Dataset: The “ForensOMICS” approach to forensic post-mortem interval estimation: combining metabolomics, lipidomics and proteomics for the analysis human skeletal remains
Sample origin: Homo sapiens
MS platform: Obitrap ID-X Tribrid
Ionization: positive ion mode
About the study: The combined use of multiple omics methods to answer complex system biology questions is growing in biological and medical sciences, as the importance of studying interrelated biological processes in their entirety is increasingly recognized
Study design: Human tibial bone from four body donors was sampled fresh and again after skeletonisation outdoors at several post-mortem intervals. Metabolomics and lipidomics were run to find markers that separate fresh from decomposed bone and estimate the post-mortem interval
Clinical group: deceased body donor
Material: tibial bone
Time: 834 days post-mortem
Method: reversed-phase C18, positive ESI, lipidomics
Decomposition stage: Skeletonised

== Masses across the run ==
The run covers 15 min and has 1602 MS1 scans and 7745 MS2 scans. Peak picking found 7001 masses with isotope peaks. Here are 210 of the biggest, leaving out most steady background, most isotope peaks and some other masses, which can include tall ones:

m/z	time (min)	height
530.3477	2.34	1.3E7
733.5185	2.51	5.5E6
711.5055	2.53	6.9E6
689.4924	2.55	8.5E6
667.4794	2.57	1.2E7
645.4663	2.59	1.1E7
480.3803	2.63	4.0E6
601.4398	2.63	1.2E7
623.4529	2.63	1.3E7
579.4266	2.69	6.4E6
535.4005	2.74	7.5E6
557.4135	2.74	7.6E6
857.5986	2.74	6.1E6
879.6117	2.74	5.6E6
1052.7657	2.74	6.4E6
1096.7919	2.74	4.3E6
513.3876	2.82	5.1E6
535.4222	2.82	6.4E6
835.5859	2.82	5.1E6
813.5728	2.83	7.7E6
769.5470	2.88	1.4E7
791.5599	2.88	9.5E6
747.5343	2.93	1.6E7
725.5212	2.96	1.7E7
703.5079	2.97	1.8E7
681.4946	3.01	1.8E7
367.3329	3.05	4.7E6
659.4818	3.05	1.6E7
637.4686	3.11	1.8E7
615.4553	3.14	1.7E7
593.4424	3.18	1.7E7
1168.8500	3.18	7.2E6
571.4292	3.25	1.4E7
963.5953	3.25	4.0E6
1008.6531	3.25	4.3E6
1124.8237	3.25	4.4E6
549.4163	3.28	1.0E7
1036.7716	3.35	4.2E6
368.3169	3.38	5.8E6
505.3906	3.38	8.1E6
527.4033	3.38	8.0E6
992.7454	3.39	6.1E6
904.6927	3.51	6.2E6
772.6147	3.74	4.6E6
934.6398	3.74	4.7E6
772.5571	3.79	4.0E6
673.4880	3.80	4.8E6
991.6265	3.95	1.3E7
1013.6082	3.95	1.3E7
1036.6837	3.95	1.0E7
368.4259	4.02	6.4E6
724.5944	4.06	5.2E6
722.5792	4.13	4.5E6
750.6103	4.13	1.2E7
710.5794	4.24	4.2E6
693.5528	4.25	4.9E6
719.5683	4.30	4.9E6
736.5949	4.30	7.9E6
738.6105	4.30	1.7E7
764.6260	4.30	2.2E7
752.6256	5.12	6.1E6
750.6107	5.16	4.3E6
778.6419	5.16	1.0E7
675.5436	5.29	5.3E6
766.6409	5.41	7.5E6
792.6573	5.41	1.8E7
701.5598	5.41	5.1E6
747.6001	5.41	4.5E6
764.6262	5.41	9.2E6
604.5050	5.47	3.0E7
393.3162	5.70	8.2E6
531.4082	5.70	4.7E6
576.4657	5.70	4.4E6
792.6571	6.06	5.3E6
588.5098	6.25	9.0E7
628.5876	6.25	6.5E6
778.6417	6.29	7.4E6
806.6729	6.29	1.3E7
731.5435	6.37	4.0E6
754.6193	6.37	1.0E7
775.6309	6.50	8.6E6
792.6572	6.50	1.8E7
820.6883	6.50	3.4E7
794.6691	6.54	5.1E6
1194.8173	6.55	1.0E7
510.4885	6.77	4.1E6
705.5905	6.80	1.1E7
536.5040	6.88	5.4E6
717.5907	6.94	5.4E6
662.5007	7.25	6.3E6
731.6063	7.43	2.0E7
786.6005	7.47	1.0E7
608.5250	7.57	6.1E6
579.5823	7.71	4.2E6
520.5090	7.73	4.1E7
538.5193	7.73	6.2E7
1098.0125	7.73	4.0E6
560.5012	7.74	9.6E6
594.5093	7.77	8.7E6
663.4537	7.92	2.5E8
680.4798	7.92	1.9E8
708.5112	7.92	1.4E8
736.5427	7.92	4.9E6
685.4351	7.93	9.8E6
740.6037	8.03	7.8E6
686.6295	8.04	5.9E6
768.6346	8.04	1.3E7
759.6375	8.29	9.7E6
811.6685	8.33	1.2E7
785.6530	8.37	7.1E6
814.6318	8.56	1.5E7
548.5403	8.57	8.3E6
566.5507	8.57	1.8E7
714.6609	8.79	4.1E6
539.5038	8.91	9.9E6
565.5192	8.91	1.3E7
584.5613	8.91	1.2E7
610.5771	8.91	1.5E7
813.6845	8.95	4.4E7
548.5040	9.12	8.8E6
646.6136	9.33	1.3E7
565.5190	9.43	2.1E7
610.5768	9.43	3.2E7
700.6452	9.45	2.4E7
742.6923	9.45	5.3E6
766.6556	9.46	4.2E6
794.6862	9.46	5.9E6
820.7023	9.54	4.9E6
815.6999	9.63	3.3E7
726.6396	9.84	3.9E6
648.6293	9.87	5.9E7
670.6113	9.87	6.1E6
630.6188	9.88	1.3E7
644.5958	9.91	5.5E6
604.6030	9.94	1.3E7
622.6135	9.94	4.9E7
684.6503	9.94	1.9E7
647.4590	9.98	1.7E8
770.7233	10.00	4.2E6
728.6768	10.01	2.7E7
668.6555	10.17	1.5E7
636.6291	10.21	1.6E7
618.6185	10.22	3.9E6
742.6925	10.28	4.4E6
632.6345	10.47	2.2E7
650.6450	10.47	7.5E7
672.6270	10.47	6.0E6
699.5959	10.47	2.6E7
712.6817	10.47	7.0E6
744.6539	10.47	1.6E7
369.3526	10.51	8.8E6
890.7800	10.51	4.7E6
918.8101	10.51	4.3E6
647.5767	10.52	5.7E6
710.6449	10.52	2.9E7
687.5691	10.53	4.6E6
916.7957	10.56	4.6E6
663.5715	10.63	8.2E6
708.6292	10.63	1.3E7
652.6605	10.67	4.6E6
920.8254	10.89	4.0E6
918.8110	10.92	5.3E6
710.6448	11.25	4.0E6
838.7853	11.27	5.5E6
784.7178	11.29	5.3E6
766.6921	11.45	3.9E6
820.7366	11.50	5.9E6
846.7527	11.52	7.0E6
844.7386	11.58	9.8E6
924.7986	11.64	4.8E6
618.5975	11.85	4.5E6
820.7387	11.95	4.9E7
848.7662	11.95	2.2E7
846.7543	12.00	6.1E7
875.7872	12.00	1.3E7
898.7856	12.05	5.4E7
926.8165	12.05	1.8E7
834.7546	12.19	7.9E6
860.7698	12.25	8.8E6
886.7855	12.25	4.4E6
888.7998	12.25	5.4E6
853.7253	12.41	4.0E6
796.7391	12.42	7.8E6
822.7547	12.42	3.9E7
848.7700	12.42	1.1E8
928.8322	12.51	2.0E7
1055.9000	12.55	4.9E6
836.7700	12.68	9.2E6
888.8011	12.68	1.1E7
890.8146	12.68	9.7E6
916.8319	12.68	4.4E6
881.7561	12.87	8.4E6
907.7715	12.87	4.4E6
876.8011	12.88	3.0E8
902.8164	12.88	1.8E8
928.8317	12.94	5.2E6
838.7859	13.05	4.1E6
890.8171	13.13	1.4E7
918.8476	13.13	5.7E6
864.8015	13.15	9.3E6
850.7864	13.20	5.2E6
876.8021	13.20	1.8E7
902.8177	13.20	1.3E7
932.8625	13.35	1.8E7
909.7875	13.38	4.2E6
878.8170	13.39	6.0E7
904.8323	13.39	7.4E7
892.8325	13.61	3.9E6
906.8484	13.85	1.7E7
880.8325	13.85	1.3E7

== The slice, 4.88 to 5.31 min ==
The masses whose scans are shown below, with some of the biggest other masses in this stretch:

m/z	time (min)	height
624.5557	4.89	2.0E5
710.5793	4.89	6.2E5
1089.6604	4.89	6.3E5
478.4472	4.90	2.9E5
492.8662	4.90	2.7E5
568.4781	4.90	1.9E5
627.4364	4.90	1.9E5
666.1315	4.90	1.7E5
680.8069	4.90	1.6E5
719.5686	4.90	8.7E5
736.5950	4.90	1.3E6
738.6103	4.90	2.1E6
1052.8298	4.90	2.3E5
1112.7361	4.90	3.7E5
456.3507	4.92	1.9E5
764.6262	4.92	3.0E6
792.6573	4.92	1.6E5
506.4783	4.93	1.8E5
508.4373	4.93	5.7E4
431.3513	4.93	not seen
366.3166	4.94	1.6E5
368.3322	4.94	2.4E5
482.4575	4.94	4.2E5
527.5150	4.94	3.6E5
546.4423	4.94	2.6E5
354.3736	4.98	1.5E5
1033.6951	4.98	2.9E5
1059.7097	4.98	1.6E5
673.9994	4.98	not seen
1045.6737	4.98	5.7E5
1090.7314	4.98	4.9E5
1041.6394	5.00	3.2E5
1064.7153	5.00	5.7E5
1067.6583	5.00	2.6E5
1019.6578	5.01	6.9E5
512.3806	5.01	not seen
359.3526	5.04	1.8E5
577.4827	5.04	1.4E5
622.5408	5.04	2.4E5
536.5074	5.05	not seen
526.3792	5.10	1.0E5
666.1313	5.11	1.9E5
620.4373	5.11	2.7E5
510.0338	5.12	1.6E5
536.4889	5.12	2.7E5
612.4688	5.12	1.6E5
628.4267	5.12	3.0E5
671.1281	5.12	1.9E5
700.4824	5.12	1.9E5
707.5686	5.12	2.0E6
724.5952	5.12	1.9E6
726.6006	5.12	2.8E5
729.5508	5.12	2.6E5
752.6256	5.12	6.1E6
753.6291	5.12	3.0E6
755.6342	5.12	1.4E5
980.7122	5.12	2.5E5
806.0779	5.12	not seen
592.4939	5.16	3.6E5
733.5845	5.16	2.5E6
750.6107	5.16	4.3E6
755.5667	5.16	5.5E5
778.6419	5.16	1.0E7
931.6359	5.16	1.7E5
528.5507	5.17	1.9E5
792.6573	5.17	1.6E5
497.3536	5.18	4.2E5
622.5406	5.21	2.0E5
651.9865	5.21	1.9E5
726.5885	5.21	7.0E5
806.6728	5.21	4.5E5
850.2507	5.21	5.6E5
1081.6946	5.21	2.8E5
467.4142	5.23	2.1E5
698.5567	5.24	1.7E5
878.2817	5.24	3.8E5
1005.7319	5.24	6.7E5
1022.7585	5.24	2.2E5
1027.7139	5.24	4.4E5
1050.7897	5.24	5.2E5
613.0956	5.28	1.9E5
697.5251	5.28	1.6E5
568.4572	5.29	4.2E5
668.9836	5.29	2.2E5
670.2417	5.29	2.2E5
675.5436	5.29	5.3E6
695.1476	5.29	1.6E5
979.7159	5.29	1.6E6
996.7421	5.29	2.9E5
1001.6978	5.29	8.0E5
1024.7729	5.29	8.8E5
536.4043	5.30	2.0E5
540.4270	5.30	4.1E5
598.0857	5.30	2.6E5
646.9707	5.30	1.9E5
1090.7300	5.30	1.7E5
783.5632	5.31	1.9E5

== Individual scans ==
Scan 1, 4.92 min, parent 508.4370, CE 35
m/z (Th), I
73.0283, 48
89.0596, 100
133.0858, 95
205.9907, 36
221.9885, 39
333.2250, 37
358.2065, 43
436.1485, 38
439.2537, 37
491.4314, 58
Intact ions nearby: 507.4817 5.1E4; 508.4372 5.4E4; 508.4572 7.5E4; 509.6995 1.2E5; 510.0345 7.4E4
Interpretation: Tentative composition C31H58NO4+. A better scan would help confirm this. Some main peaks are unassigned, so the spectrum may be mixed. The spectrum may be mixed.

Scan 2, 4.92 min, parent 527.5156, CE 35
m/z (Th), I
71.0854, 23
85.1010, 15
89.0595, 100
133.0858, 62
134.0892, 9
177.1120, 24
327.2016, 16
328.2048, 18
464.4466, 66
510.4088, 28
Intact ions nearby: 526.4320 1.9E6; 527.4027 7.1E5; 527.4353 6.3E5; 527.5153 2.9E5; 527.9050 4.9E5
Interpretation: Fragments with one fitting formula: 89.0595 C4H9O2+, 85.1010 C6H13+, 71.0854 C5H11+. Commonly read as 89.0595 (polyethylene glycol unit), though other structures fit. No formula scored well. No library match. The spectrum may be mixed.

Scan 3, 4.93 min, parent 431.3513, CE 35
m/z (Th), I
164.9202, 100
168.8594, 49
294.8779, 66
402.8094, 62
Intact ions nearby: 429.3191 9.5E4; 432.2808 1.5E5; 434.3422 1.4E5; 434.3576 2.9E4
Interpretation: The ion is C28H47O3+. A better scan would help confirm this. Some main peaks are unassigned, so the spectrum may be mixed.

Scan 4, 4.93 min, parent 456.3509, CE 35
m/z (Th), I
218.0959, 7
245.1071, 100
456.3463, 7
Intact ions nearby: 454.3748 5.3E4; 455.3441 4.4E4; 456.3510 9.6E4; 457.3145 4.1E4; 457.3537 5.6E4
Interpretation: Formula candidates: C26H50NO3S+ 0.31. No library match.

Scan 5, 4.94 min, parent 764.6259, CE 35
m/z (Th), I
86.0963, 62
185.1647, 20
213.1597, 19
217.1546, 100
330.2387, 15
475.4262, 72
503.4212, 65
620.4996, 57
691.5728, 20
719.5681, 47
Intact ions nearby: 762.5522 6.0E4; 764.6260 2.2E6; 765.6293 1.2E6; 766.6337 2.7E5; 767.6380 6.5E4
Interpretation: Precursor loses C2H7N to 719.5681. Fragments with one fitting formula: 86.0963 C5H12N+. Commonly read as 86.0963 (leucine or isoleucine immonium), though other structures fit. No formula scored well. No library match.

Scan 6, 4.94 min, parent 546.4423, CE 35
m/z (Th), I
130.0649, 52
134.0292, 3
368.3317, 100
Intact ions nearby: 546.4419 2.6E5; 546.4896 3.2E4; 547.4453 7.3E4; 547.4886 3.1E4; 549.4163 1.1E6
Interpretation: Formula candidates: C36H56N3O+ 0.56. Assuming C36H56N3O+: fragments: 368.3317 C26H42N+, 130.0649 C9H8N+. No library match.

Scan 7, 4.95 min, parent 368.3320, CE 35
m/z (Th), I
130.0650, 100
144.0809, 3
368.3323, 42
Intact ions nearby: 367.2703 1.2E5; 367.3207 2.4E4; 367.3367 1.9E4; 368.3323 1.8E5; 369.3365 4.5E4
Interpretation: Fragments with one fitting formula: 130.0650 C9H8N+. Commonly read as 130.0650 (indole methylene), though other structures fit. Formula candidates: C26H42N+ 0.53. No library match.

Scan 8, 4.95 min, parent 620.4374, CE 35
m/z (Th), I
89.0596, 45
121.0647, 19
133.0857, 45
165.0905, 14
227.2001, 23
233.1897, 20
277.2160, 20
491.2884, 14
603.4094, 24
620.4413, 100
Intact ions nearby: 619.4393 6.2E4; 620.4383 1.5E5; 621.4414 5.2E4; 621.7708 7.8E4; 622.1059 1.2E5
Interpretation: Precursor loses NH3 to 603.4094. Fragments with one fitting formula: 121.0647 C8H9O+, 89.0596 C4H9O2+. Commonly read as 89.0596 (polyethylene glycol unit), though other structures fit. No formula scored well. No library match. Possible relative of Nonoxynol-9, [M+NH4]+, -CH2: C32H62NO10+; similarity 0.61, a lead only.

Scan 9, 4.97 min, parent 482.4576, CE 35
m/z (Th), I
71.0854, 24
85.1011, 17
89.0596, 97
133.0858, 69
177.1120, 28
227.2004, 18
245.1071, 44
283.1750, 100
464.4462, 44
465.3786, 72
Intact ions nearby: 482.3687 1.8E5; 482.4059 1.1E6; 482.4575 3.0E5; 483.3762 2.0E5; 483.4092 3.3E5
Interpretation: Precursor loses H2O to 464.4462. Fragments with one fitting formula: 89.0596 C4H9O2+, 85.1011 C6H13+, 71.0854 C5H11+. Commonly read as 89.0596 (polyethylene glycol unit), though other structures fit. No formula scored well. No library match. The spectrum may be mixed.

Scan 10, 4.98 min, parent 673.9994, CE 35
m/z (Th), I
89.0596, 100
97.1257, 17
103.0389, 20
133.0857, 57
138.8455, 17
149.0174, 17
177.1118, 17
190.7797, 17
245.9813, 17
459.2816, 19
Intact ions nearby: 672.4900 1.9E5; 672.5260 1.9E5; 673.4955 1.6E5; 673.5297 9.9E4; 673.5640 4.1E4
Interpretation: Fragments with one fitting formula: 103.0389 C4H7O3+, 89.0596 C4H9O2+. Commonly read as 89.0596 (polyethylene glycol unit), though other structures fit. No formula scored well. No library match.

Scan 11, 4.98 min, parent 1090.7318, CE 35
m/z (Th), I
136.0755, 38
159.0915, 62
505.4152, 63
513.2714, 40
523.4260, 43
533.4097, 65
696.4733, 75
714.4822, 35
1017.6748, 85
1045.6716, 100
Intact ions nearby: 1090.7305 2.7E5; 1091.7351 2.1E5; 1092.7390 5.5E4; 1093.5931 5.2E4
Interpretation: Precursor loses C2H7N to 1045.6716. Fragments with one fitting formula: 159.0915 C10H11N2+, 136.0755 C8H10NO+. Commonly read as 159.0915 (tryptophan immonium), 136.0755 (tyrosine immonium), though other structures fit. No formula scored well. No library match.

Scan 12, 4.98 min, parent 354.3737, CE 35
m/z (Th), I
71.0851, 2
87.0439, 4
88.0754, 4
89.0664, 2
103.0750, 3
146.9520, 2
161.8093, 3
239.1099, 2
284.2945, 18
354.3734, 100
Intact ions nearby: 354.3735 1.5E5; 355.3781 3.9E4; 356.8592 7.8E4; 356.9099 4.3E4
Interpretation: C23H48NO+; most likely C23H47NO as [M+H]+. No structure assigned. Confidence 0.84.
Possible structures for C23H47NO [M+H]+ (probability):
  N-(3-methylbutyl)octadecanamide, CCCCCCCCCCCCCCCCCC(=O)NCCC(C)C: 0.09
  amylamine-C18:0, CCCCCCCCCCCCCCCCCC(=O)NCCCCC: 0.05
  none of these: 0.86
Fragment ions:
  71.0851 = C5H11+
  88.0754 = C4H10NO+
  284.2945 = C18H38NO+
  354.3734 = precursor

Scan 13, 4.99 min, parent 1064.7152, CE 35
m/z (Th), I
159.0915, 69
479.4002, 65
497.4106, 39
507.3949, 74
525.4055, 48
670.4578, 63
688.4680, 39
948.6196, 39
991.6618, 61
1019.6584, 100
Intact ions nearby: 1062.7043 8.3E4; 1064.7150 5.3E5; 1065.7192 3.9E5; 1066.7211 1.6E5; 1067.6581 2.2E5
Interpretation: Precursor loses C2H7N to 1019.6584. Fragments with one fitting formula: 159.0915 C10H11N2+. Commonly read as 159.0915 (tryptophan immonium), though other structures fit. No formula scored well. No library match.

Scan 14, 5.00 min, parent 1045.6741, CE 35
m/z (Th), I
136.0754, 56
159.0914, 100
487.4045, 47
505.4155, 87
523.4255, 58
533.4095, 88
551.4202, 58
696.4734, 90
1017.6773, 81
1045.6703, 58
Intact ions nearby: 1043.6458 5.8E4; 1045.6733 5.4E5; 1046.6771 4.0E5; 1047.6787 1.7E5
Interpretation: Precursor loses CO to 1017.6773. Fragments with one fitting formula: 159.0914 C10H11N2+, 136.0754 C8H10NO+. Commonly read as 159.0914 (tryptophan immonium), 136.0754 (tyrosine immonium), though other structures fit. No formula scored well. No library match.

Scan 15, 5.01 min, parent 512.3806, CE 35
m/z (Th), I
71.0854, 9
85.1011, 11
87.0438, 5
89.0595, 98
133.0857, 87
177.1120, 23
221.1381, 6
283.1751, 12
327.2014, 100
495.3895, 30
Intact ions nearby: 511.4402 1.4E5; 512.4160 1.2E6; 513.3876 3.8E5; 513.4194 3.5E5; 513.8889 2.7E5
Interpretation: Fragments with one fitting formula: 89.0595 C4H9O2+, 85.1011 C6H13+, 71.0854 C5H11+. Commonly read as 89.0595 (polyethylene glycol unit), though other structures fit. Formula candidates: C25H54NO9+ 0.23. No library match.

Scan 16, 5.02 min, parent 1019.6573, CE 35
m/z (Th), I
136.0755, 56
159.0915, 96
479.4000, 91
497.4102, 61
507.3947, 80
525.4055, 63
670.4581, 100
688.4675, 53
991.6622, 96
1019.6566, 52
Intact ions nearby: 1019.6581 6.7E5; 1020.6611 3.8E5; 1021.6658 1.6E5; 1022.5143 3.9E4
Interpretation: Precursor loses CO to 991.6622. Fragments with one fitting formula: 159.0915 C10H11N2+, 136.0755 C8H10NO+. Commonly read as 159.0915 (tryptophan immonium), 136.0755 (tyrosine immonium), though other structures fit. No formula scored well. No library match.

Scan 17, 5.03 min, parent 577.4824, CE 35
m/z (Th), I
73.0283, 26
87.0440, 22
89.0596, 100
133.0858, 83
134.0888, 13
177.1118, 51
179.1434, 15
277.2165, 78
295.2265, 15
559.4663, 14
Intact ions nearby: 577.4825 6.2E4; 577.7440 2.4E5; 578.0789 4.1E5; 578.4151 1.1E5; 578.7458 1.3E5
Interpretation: The ion is C36H65O5+. This ion alone may not settle the call. Confidence 0.91.
Fragment ions:
  73.0283 = C3H5O2+
  87.0440 = C4H7O2+
  179.1434 = C12H19O+
  277.2165 = C18H29O2+
  295.2265 = C18H31O3+

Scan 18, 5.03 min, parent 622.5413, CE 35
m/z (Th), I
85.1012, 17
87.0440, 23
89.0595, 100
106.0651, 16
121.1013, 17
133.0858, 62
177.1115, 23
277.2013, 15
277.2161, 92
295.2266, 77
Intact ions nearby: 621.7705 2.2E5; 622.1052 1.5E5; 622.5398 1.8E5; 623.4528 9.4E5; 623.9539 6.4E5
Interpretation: Fragments with one fitting formula: 121.1013 C9H13+, 106.0651 C7H8N+, 89.0595 C4H9O2+, 87.0440 C4H7O2+, 85.1012 C6H13+. Commonly read as 89.0595 (polyethylene glycol unit), though other structures fit. No formula scored well. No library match. The spectrum may be mixed.

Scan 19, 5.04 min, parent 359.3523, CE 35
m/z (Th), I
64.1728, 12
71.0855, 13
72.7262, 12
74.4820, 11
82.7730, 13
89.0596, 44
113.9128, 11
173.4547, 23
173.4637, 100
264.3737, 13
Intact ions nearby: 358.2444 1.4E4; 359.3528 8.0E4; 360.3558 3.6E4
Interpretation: Tentative composition C22H47O3+. Some main peaks are unassigned, so the spectrum may be mixed.

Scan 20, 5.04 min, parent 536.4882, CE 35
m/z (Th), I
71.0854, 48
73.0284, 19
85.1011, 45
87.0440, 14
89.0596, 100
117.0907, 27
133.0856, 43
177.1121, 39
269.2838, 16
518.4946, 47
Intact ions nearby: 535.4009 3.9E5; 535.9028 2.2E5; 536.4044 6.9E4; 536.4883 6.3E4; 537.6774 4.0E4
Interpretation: C30H66NO6+; most likely C30H62O6 as [M+NH4]+. No structure assigned. Confidence 0.90. Likely class: Organooxygen compounds.
Possible structures for C30H62O6 [M+NH4]+ (probability):
  CCCCCCCCCCCCCCCCCCCCOCCOCCOCCOCCOCCO (in silico): 0.17
  none of these: 0.83
Fragment ions:
  71.0854 = C5H11+
  73.0284 = C3H5O2+
  85.1011 = C6H13+
  87.0440 = C4H7O2+
  117.0907 = C6H13O2+
  269.2838 = C18H37O+

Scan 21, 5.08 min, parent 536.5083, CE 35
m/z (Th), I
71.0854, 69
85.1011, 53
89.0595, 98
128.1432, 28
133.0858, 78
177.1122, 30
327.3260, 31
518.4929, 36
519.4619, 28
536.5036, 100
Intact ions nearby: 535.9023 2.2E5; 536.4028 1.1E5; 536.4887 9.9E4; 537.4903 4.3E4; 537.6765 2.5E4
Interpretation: Fragments with one fitting formula: 128.1432 C8H18N+, 89.0595 C4H9O2+, 85.1011 C6H13+, 71.0854 C5H11+. Commonly read as 89.0595 (polyethylene glycol unit), though other structures fit. No formula scored well. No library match.

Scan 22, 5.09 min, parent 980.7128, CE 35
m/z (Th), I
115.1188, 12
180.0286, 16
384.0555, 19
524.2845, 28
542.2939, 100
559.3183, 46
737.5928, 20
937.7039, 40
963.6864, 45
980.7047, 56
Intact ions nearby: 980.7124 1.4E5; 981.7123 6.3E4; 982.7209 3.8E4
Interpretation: Precursor loses NH3 to 963.6864, HNCO to 937.7039. No formula scored well. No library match.

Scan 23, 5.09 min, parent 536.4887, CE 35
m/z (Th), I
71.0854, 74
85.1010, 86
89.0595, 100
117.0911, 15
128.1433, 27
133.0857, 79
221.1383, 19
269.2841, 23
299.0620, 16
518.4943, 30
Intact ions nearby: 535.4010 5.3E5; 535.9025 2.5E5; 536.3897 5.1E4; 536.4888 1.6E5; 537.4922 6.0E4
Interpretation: The ion is C30H66NO6+. Confidence 0.93. Likely class: Organooxygen compounds.
Fragment ions:
  71.0854 = C5H11+
  85.1010 = C6H13+
  117.0911 = C6H13O2+
  269.2841 = C18H37O+

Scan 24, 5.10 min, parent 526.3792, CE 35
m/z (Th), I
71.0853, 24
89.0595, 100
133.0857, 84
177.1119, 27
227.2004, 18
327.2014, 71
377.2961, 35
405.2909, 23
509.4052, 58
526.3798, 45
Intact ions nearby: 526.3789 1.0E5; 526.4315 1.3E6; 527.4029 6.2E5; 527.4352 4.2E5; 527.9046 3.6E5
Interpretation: Fragments with one fitting formula: 89.0595 C4H9O2+, 71.0853 C5H11+. Commonly read as 89.0595 (polyethylene glycol unit), though other structures fit. No formula scored well. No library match. The spectrum may be mixed.

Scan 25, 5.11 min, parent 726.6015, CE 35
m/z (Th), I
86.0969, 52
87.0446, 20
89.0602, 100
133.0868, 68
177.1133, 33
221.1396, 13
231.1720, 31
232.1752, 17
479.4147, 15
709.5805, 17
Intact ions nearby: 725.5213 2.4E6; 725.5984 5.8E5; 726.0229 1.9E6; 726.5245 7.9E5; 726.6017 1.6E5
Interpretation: Tentative composition C40H78N5O6+. The selected precursor is its M+2 isotope peak. Confidence 0.73. The spectrum may be mixed.

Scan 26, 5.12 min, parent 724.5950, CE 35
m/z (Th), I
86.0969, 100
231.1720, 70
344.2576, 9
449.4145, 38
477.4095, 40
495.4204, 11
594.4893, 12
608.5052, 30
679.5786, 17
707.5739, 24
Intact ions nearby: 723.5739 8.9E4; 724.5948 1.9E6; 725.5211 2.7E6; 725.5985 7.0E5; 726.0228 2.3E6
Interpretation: C40H78N5O6+; most likely C40H74N4O6 as [M+NH4]+. No structure assigned. Confidence 0.79.
Possible structures for C40H74N4O6 [M+NH4]+ (probability):
  CC(C)CCCCCCCCCCCC1CC(=O)NC(CC(C)C)C(=O)NC(CC(C)C)C(=O)NC(CC(C)C)C(=O)NC(C(C)C)C(=O)O1 (in silico): 0.07
  CCCCCCCCCCCCCCC1CC(=O)NC(CC(C)C)C(=O)NC(CC(C)C)C(=O)NC(CC(C)C)C(=O)NC(C(C)C)C(=O)O1 (in silico): 0.03
  none of these: 0.90
Fragment ions:
  86.0969 = C5H12N+
  231.1720 = C14H21N3+•
  344.2576 = C22H34NO2+

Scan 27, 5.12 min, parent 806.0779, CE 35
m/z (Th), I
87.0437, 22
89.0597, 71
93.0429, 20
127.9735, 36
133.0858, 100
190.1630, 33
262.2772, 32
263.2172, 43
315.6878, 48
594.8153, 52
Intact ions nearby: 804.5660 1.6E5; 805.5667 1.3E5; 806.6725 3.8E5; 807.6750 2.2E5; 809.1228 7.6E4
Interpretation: Fragments with one fitting formula: 89.0597 C4H9O2+, 87.0437 C4H7O2+. Commonly read as 89.0597 (polyethylene glycol unit), though other structures fit. No formula scored well. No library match.

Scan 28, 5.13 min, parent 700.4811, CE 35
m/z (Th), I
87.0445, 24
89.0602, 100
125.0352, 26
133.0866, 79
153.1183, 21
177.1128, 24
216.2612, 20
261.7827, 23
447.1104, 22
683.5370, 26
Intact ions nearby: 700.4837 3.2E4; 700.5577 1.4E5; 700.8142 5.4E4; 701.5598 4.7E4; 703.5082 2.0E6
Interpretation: Fragments with one fitting formula: 89.0602 C4H9O2+, 87.0445 C4H7O2+. Commonly read as 89.0602 (polyethylene glycol unit), though other structures fit. No formula scored well. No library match. The spectrum may be mixed.

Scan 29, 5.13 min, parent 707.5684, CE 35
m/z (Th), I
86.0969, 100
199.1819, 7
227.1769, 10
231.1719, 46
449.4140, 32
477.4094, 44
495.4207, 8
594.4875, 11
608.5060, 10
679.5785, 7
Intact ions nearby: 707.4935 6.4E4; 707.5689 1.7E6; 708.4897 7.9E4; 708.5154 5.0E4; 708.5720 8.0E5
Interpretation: Elutes with scan 26, and the two masses fit one molecule, C40H74N4O6, as [M+NH4]+ there and [M+H]+ here. That would make the ion C40H75N4O6+.
Fragment ions:
  86.0969 = C5H12N+
  231.1719 = C14H21N3+•
  594.4875 = C39H64NO3+

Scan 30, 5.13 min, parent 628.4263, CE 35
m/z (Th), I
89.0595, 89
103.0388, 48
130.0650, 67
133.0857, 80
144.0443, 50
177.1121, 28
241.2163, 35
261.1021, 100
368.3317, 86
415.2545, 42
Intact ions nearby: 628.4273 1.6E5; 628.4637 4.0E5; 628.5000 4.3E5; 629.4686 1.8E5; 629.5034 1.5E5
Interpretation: Fragments with one fitting formula: 130.0650 C9H8N+, 103.0388 C4H7O3+, 89.0595 C4H9O2+. Commonly read as 130.0650 (indole methylene), 89.0595 (polyethylene glycol unit), though other structures fit. No formula scored well. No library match. The spectrum may be mixed.

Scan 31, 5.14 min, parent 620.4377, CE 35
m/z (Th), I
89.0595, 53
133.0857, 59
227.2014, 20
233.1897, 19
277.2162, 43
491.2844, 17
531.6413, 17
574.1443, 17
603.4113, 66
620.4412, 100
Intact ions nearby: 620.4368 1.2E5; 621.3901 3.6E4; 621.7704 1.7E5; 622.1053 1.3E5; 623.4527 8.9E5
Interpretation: Precursor loses NH3 to 603.4113. Fragments with one fitting formula: 89.0595 C4H9O2+. Commonly read as 89.0595 (polyethylene glycol unit), though other structures fit. No formula scored well. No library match.

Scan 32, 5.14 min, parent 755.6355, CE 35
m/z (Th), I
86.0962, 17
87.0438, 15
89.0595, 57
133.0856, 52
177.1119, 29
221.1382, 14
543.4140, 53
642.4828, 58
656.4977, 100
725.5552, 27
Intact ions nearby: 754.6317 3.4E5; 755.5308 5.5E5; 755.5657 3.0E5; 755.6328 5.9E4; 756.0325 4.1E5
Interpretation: Fragments with one fitting formula: 89.0595 C4H9O2+, 87.0438 C4H7O2+, 86.0962 C5H12N+. Commonly read as 89.0595 (polyethylene glycol unit), 86.0962 (leucine or isoleucine immonium), though other structures fit. No formula scored well. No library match. The spectrum may be mixed.

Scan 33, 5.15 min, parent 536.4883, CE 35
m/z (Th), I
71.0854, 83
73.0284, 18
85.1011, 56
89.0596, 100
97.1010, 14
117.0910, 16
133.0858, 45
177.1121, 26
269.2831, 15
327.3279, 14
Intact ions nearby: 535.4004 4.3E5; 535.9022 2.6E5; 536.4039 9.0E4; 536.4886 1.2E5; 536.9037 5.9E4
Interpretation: C30H66NO6+; most likely C30H62O6 as [M+NH4]+. No structure assigned. Confidence 0.91. Likely class: Organooxygen compounds.
Possible structures for C30H62O6 [M+NH4]+ (probability):
  CCCCCCCCCCCCCCCCCCCCOCCOCCOCCOCCOCCO (in silico): 0.17
  none of these: 0.83
Fragment ions:
  71.0854 = C5H11+
  73.0284 = C3H5O2+
  85.1011 = C6H13+
  97.1010 = C7H13+
  117.0910 = C6H13O2+
  269.2831 = C18H37O+

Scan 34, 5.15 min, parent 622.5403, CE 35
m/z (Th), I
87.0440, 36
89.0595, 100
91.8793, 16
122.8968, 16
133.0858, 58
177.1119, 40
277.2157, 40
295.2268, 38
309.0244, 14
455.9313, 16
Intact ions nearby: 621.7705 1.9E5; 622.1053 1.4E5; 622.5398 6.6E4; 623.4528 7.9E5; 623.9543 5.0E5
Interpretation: Fragments with one fitting formula: 89.0595 C4H9O2+, 87.0440 C4H7O2+. Commonly read as 89.0595 (polyethylene glycol unit), though other structures fit. No formula scored well. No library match. The spectrum may be mixed.

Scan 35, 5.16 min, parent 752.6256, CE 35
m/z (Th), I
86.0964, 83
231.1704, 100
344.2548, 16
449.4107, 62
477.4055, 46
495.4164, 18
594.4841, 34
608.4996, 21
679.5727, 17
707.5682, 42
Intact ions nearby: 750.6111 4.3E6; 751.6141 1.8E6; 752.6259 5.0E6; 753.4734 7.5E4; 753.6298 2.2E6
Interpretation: Precursor loses C2H7N to 707.5682. Fragments with one fitting formula: 86.0964 C5H12N+. Commonly read as 86.0964 (leucine or isoleucine immonium), though other structures fit. No formula scored well. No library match.

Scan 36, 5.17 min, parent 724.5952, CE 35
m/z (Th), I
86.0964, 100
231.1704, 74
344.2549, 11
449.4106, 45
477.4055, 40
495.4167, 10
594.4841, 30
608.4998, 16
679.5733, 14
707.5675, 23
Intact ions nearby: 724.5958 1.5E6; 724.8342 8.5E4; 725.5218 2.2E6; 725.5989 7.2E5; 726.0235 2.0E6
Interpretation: C40H78N5O6+; most likely C40H74N4O6 as [M+NH4]+. No structure assigned. Confidence 0.80.
Possible structures for C40H74N4O6 [M+NH4]+ (probability):
  CC(C)CCCCCCCCCCCC1CC(=O)NC(CC(C)C)C(=O)NC(CC(C)C)C(=O)NC(CC(C)C)C(=O)NC(C(C)C)C(=O)O1 (in silico): 0.07
  CCCCCCCCCCCCCCC1CC(=O)NC(CC(C)C)C(=O)NC(CC(C)C)C(=O)NC(CC(C)C)C(=O)NC(C(C)C)C(=O)O1 (in silico): 0.03
  none of these: 0.90
Fragment ions:
  86.0964 = C5H12N+
  231.1704 = C11H23N2O3+
  344.2549 = C17H34N3O4+
  449.4106 = C28H53N2O2+
  477.4055 = C29H53N2O3+
  495.4167 = C29H55N2O4+
  594.4841 = C34H64N3O5+
  608.4998 = C35H66N3O5+
  679.5733 = C39H75N4O5+
  707.5675 = C40H75N4O6+

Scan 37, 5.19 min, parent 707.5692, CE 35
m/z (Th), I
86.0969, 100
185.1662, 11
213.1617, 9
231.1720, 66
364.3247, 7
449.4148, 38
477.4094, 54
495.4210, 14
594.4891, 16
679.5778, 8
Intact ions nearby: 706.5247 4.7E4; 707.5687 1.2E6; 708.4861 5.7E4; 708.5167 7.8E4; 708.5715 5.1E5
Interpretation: Appears at about the same time as scan 26, and together they fit one molecule, C40H74N4O6, as [M+NH4]+ there and [M+H]+ here. The ion is then C40H75N4O6+.
Fragment ions:
  86.0969 = C5H12N+
  231.1720 = C14H21N3+•
  594.4891 = C39H64NO3+

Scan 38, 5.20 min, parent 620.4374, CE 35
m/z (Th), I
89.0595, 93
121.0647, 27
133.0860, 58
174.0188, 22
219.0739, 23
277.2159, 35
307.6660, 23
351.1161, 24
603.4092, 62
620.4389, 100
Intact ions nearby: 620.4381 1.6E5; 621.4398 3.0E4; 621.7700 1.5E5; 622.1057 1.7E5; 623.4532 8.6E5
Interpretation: The ion is C32H62NO10+. A better scan would help confirm this. Confidence 0.95.
Fragment ions:
  89.0595 = C4H9O2+
  121.0647 = C8H9O+
  277.2159 = C18H29O2+
  603.4092 = C32H59O10+
  620.4389 = precursor

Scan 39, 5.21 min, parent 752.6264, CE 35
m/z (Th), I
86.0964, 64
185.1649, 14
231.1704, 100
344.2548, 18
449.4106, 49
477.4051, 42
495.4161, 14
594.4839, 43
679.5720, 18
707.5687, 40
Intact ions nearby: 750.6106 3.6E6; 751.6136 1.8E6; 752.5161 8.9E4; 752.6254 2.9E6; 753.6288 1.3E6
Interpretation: Precursor loses C2H7N to 707.5687. Fragments with one fitting formula: 86.0964 C5H12N+. Commonly read as 86.0964 (leucine or isoleucine immonium), though other structures fit. No formula scored well. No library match.

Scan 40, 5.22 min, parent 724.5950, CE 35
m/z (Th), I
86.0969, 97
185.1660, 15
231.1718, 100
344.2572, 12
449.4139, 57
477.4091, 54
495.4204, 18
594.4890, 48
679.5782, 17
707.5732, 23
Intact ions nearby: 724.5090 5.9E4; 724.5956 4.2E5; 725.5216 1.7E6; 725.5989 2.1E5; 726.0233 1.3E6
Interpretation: C40H78N5O6+; most likely C40H74N4O6 as [M+NH4]+. No structure assigned. Confidence 0.79.
Possible structures for C40H74N4O6 [M+NH4]+ (probability):
  CC(C)CCCCCCCCCCCC1CC(=O)NC(CC(C)C)C(=O)NC(CC(C)C)C(=O)NC(CC(C)C)C(=O)NC(C(C)C)C(=O)O1 (in silico): 0.07
  CCCCCCCCCCCCCCC1CC(=O)NC(CC(C)C)C(=O)NC(CC(C)C)C(=O)NC(CC(C)C)C(=O)NC(C(C)C)C(=O)O1 (in silico): 0.03
  none of these: 0.90
Fragment ions:
  86.0969 = C5H12N+
  231.1718 = C14H21N3+•
  344.2572 = C22H34NO2+

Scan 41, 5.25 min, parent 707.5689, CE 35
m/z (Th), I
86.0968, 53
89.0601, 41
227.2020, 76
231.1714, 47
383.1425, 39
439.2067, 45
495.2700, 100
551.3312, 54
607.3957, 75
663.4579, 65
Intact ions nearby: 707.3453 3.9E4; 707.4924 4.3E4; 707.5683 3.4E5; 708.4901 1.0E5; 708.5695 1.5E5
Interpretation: Comes out with scan 26, and together they fit one molecule, C40H74N4O6, as [M+NH4]+ there and [M+H]+ here. So this ion is probably C40H75N4O6+.

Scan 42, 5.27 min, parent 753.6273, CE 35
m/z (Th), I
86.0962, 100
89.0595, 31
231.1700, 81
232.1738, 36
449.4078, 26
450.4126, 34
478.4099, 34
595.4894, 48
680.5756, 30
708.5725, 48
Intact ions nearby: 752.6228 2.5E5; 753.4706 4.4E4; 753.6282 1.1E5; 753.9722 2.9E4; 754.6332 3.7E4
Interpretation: Fragments with one fitting formula: 89.0595 C4H9O2+, 86.0962 C5H12N+. Commonly read as 89.0595 (polyethylene glycol unit), 86.0962 (leucine or isoleucine immonium), though other structures fit. No formula scored well. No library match.

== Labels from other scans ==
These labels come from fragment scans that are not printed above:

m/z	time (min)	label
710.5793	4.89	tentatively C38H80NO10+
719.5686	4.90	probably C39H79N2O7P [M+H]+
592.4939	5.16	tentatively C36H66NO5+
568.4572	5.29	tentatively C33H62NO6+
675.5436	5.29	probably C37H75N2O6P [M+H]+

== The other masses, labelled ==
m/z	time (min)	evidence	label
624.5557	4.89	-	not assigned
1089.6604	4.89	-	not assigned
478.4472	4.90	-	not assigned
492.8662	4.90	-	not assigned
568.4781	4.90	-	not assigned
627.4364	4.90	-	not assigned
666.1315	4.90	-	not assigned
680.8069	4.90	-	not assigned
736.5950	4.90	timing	probably [M+NH4]+ of the molecule that gives 719.5686 (C39H79N2O7P)
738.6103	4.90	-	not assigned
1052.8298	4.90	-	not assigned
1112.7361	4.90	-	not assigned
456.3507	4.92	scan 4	not assigned
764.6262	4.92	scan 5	not assigned
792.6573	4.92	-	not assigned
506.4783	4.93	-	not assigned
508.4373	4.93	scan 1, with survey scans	probably an isotope peak of 506.4417, and not the ion that its scan alone suggests
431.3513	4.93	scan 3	probably C28H47O3+ (the spectrum may be mixed) (not in the survey scan, so doubtful)
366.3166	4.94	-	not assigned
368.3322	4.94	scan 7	not assigned
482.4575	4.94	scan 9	not assigned
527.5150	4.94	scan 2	not assigned
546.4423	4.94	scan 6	not assigned
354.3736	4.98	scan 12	probably C23H47NO [M+H]+
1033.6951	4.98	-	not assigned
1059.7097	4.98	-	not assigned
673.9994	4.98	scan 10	not assigned
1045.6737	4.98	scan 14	not assigned
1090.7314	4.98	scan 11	not assigned
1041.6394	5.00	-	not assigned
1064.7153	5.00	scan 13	not assigned
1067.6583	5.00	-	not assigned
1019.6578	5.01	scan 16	not assigned
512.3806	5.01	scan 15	not assigned
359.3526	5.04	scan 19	tentatively C22H47O3+ (the spectrum may be mixed)
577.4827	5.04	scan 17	probably C36H65O5+
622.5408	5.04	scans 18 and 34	not assigned
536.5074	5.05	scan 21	not assigned
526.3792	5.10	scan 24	not assigned
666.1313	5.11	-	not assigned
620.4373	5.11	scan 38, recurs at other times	probably C32H62NO10+ (perhaps background, or a peak's tail)
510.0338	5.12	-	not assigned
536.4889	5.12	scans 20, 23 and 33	probably C30H62O6 [M+NH4]+
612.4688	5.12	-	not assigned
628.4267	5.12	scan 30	not assigned
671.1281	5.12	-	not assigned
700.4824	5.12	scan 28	not assigned
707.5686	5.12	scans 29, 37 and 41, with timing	probably [M+H]+ of the molecule that gives 724.5952 (C40H74N4O6)
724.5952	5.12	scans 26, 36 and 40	probably C40H74N4O6 [M+NH4]+
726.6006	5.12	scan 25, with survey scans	probably an isotope peak of 724.5952
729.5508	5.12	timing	probably [M+Na]+ of the molecule that gives 724.5952 (C40H74N4O6)
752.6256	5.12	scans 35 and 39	not assigned
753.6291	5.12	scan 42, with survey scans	probably an isotope peak of 752.6256
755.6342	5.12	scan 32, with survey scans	probably an isotope peak of 752.6256
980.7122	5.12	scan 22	not assigned
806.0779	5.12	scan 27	not assigned
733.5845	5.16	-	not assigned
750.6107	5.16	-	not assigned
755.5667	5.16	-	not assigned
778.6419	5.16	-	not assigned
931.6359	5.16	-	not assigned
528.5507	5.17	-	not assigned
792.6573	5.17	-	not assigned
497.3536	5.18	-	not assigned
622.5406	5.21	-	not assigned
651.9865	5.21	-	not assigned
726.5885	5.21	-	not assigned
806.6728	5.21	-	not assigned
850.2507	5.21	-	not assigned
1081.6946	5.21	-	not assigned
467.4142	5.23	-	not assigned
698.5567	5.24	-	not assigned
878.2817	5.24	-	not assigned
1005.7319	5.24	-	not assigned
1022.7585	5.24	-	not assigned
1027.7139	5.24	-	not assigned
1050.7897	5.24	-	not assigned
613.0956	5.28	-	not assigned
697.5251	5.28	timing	probably [M+Na]+ of the molecule that gives 675.5436 (C37H75N2O6P)
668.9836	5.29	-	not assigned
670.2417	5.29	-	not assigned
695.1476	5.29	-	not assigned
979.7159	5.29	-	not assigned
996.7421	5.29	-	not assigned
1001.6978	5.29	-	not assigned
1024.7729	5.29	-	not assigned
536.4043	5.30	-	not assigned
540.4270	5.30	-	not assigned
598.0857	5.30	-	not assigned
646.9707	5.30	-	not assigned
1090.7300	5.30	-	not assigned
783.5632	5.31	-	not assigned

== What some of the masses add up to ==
- At 4.90 min, 2 masses probably come from one molecule, C39H79N2O7P: 719.5686 [M+H]+ and 736.5950 [M+NH4]+.
- At 5.12 min, 3 masses probably come from one molecule, C40H74N4O6: 724.5952 [M+NH4]+, 707.5686 [M+H]+ and 729.5508 [M+Na]+.
- At 5.29 min, 2 masses probably come from one molecule, C37H75N2O6P: 675.5436 [M+H]+ and 697.5251 [M+Na]+.